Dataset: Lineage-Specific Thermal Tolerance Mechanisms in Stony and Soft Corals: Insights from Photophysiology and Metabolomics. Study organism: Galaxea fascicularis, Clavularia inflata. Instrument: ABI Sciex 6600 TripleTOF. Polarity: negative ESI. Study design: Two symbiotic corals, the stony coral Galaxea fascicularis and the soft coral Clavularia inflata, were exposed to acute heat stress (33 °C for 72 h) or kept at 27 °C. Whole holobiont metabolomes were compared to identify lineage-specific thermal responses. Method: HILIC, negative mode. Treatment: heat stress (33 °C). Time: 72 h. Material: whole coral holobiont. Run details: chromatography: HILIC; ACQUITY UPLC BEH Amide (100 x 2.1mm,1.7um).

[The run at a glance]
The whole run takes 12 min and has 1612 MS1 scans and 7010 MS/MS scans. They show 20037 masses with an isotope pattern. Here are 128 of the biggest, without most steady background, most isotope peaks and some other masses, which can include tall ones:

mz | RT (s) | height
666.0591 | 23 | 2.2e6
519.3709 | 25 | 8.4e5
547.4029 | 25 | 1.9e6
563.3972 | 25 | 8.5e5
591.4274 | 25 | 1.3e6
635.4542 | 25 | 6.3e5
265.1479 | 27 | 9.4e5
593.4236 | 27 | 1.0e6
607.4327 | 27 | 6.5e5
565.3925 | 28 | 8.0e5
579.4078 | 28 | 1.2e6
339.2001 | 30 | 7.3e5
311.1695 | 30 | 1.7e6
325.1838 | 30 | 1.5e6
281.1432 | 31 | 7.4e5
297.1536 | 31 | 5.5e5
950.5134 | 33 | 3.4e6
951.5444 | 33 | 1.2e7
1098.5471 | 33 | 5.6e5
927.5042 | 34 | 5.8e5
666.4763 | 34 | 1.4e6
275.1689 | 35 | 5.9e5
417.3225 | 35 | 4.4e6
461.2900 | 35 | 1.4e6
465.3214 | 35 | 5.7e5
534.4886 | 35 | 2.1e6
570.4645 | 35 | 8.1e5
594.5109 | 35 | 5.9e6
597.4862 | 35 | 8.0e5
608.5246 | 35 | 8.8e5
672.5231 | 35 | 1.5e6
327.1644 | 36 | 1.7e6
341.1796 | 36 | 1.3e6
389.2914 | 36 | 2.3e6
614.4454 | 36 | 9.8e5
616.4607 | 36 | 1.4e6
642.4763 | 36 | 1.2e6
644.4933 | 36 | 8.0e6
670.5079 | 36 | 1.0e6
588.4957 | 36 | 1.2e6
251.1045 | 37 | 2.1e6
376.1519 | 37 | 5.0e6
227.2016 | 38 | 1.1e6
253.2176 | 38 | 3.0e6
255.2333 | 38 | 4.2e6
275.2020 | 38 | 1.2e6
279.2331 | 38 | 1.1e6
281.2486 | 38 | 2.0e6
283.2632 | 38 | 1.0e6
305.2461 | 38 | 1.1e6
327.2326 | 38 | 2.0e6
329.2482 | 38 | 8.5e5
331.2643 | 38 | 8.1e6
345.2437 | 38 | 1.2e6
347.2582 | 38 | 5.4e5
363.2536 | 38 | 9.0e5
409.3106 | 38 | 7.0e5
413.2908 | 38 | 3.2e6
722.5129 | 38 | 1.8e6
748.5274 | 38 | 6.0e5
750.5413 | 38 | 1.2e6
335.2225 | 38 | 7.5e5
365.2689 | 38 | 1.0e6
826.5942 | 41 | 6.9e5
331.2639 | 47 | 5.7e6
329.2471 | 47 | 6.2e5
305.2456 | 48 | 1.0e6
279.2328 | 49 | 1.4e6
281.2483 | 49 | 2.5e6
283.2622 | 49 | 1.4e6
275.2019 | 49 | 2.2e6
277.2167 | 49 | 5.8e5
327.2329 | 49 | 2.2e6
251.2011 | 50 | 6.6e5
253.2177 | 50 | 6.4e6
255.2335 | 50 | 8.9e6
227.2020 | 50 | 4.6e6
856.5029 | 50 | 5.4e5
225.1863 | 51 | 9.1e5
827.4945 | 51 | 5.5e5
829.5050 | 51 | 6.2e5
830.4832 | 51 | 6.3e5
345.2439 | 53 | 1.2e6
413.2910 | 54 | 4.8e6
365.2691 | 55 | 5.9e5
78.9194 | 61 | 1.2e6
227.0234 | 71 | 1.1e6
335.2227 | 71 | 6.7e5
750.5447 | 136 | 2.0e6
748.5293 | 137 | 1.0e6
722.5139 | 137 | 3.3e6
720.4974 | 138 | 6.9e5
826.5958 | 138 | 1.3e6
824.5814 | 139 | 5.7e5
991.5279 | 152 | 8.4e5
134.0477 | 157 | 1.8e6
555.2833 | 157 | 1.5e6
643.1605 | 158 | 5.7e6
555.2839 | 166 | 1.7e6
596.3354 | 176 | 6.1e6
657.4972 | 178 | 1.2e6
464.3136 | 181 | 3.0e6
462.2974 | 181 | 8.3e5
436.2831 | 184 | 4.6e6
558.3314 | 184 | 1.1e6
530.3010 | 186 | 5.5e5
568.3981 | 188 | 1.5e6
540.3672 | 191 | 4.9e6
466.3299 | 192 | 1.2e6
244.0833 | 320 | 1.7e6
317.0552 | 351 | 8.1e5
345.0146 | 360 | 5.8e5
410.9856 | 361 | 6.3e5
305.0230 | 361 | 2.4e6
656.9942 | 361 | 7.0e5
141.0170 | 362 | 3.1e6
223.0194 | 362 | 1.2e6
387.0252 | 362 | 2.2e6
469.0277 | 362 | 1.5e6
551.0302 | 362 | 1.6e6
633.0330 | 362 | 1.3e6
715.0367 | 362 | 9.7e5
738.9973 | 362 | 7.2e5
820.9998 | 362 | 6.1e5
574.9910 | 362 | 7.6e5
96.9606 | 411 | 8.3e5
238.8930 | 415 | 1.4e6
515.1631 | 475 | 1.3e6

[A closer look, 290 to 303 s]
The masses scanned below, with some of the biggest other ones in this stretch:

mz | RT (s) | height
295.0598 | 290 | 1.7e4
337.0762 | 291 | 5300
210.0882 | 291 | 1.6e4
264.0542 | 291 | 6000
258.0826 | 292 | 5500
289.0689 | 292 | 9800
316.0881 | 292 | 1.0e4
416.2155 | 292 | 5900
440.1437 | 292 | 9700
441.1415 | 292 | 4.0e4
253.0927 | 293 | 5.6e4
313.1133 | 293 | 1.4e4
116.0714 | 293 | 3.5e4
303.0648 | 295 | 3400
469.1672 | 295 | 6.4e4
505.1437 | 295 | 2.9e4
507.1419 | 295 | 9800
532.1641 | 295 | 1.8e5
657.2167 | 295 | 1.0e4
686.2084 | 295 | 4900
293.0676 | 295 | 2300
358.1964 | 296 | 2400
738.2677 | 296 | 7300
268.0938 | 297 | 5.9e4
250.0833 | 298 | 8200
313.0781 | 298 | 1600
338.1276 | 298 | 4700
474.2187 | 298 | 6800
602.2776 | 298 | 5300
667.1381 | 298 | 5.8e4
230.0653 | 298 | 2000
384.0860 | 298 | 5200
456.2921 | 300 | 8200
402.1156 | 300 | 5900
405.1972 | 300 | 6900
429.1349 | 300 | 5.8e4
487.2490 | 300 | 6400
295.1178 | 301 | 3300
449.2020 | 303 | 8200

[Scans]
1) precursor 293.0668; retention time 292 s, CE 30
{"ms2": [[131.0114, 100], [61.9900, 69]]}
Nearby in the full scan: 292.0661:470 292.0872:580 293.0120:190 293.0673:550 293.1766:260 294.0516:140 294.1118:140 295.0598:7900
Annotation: Tentative composition C14H13O7-. A better scan would help confirm this. Much of the strong signal is not assigned to this ion. The spectrum may be mixed.

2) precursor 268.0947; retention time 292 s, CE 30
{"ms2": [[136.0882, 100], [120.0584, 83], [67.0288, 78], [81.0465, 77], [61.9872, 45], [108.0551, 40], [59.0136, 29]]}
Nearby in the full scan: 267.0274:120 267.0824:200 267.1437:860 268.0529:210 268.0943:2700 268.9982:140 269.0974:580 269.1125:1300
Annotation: Tentative composition C10H19ClNO5-. This ion alone may not settle the call.
Annotated peaks:
136.0882: C9H12O-•
120.0584: C5H11ClN-
59.0136: C2H3O2-

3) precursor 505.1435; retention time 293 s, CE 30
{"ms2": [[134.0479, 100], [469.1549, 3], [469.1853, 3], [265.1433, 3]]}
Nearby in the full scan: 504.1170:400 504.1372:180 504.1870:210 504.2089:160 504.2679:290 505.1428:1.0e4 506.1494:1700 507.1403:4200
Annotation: [M-H]- of C21H24FN6O6P; best candidate, uncertain: Rovafovir etalafenamide, CCOC(=O)C(C)NP(=O)(COC1C=C(F)C(n2cnc3c(N)ncnc32)O1)Oc1ccccc1. A better scan would help confirm this.
Ranked candidates for C21H24FN6O6P [M-H]-:
0.64 Rovafovir etalafenamide, CCOC(=O)C(C)NP(=O)(COC1C=C(F)C(n2cnc3c(N)ncnc32)O1)Oc1ccccc1
0.36 not listed

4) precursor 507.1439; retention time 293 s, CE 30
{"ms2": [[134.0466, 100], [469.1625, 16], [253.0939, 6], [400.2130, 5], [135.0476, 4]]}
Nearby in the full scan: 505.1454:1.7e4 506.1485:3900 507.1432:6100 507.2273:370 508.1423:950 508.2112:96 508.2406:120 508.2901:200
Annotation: Tentative formulas, best first: C23H27N2O9S-, score 0.10.

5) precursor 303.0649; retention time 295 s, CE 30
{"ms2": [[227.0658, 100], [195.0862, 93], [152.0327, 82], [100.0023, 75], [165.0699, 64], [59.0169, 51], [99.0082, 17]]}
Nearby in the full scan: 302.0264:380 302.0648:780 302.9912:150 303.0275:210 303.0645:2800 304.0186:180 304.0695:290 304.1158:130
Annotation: Tentative formulas, best first: C11H15N2O6S-, score 0.56. The first would be C11H16N2O6S as [M-H]-. Assuming C11H15N2O6S-: assigned product ions: 227.0658 C9H11N2O5-, 99.0082 C4H3O3-.

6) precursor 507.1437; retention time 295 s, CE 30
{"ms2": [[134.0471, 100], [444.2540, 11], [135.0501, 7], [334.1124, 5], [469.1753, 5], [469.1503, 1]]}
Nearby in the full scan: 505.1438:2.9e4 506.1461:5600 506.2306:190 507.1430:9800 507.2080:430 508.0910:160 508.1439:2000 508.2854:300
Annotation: Tentative composition C21H23FN6O6P-. What was isolated is the M+2 isotope of that ion.

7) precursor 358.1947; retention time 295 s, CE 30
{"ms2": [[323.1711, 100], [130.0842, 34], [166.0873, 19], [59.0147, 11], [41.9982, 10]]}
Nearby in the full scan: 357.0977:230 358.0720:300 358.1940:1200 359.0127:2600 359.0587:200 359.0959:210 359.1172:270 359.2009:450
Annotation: Ion formula C16H28N3O6-; adduct and structure open. A better scan would help confirm this. Much of the strong signal is not assigned to this ion.

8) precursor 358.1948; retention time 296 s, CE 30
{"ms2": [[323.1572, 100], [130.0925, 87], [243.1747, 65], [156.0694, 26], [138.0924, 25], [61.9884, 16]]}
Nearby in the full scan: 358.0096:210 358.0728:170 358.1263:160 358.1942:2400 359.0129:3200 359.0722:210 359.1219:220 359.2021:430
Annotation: Tentative composition C16H28N3O6-. A better scan would help confirm this.

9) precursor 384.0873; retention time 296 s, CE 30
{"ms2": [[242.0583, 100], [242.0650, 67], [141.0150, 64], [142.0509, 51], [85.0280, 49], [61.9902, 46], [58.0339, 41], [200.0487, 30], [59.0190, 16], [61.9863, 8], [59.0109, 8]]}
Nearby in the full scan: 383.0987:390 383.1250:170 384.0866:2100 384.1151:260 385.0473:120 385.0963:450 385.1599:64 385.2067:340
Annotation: Tentative formulas, best first: C18H17F3NO3S-, score 0.40; C15H18N3O7S-, score 0.15. Fragments with one fitting formula: 142.0509 C6H8NO3-.

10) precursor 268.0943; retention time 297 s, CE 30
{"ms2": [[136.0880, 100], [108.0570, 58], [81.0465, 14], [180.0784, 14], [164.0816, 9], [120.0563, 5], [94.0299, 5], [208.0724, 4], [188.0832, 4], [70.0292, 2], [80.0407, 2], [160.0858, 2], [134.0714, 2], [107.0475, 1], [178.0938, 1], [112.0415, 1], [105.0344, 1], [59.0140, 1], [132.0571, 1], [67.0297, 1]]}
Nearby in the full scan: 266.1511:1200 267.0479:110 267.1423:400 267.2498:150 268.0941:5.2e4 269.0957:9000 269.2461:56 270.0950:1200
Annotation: Tentative formulas, best first: C11H14N3O5-, score 0.13. Fragments with one fitting formula: 81.0465 C4H5N2-.

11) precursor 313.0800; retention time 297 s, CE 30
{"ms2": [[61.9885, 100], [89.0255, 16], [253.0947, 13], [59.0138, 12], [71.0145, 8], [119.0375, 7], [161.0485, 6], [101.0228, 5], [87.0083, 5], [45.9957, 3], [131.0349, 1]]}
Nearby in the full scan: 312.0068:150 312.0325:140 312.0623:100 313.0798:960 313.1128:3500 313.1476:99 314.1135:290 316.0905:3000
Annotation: Tentative formulas, best first: C9H18N2O8P-, score 0.72; C14H12F3N2O3-, score 0.11. Assuming C9H18N2O8P-: fragments: 89.0255 C3H5O3-, 87.0083 C3H3O3-, 71.0145 C3H3O2-, 59.0138 C2H3O2-. The spectrum may be mixed.

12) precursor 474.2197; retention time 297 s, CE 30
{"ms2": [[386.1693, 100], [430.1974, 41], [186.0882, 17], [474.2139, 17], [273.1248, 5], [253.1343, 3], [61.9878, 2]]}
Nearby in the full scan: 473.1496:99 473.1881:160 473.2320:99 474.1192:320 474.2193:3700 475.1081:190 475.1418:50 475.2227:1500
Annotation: Tentative composition C19H32N5O9-.
Annotated peaks:
430.1974: C17H28N5O8- loss of C2H4O
386.1693: C15H24N5O7- loss of C4H8O2
186.0882: C7H12N3O3-

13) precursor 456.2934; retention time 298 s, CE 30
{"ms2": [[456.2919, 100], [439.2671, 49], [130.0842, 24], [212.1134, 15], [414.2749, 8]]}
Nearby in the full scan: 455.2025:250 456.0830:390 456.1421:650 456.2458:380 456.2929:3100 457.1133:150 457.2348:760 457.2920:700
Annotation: Ion C20H38N7O5-, likely [M-H]- of C20H39N7O5; structure open.
Annotated peaks:
456.2919: C20H38N7O5- (precursor)
439.2671: C20H35N6O5- loss of NH3
414.2749: C19H36N5O5- loss of CH2N2

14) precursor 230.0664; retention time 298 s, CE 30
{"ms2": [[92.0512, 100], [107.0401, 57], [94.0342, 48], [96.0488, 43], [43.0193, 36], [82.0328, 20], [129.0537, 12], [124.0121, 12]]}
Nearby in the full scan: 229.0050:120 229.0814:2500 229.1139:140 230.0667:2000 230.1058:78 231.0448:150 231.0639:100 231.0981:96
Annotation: Tentative formulas, best first: C10H16NOS2-, score 0.12. Fragments with one fitting formula: 92.0512 C6H6N-, 43.0193 C2H3O-.

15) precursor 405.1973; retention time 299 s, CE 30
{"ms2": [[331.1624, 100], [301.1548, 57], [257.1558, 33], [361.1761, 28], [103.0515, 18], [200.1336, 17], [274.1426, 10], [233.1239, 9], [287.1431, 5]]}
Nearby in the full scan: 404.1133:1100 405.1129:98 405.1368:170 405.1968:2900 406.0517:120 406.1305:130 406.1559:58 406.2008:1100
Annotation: Tentative composition C16H29N4O8-. This ion alone may not settle the call.
Annotated peaks:
331.1624: C13H23N4O6- loss of C3H6O2
301.1548: C14H23NO6-•
233.1239: C8H17N4O4-
103.0515: C3H7N2O2-

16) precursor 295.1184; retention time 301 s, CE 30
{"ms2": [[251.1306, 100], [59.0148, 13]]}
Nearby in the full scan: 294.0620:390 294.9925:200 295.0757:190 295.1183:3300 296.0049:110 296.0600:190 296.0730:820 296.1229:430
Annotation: Tentative composition C15H19O6-. A better scan would help confirm this.
Annotated peaks:
251.1306: C14H19O4- loss of CO2
59.0148: C2H3O2-

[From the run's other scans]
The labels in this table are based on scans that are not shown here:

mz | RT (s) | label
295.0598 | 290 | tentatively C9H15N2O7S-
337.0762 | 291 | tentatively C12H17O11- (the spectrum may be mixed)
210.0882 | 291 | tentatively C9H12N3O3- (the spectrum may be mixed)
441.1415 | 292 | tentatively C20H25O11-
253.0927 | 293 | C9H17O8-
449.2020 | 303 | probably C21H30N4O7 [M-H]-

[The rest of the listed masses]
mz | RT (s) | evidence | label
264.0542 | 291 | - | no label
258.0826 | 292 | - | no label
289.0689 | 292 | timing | probably [M+Cl]- of the molecule that gives 253.0927 (C9H18O8)
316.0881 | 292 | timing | probably [M+NO3]- of the molecule that gives 253.0927 (C9H18O8)
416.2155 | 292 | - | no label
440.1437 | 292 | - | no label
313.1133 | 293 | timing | probably [M+CH3COO]- of the molecule that gives 253.0927 (C9H18O8)
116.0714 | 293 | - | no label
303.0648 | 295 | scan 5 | no label
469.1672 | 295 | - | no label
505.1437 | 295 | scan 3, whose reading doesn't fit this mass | no label
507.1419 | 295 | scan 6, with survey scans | probably an isotope peak of 505.1437
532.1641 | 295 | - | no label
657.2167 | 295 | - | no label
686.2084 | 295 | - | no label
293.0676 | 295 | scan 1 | tentatively C14H13O7- (the spectrum may be mixed)
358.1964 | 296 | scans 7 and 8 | probably C16H28N3O6- (the spectrum may be mixed)
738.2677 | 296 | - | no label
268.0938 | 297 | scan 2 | tentatively C10H19ClNO5-
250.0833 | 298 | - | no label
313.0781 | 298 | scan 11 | no label
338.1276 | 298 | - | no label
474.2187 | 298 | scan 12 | tentatively C19H32N5O9-
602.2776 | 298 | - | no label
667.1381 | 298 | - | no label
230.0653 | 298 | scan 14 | no label
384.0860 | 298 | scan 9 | no label
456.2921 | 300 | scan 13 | probably C20H39N7O5 [M-H]-
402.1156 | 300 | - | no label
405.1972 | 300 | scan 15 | tentatively C16H29N4O8-
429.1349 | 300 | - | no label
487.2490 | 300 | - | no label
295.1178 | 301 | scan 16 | tentatively C15H19O6-

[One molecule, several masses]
- At 293 s, 4 masses probably come from one molecule, C9H18O8: 253.0927 [M-H]-, 313.1133 [M+CH3COO]-, 289.0689 [M+Cl]- and 316.0881 [M+NO3]-.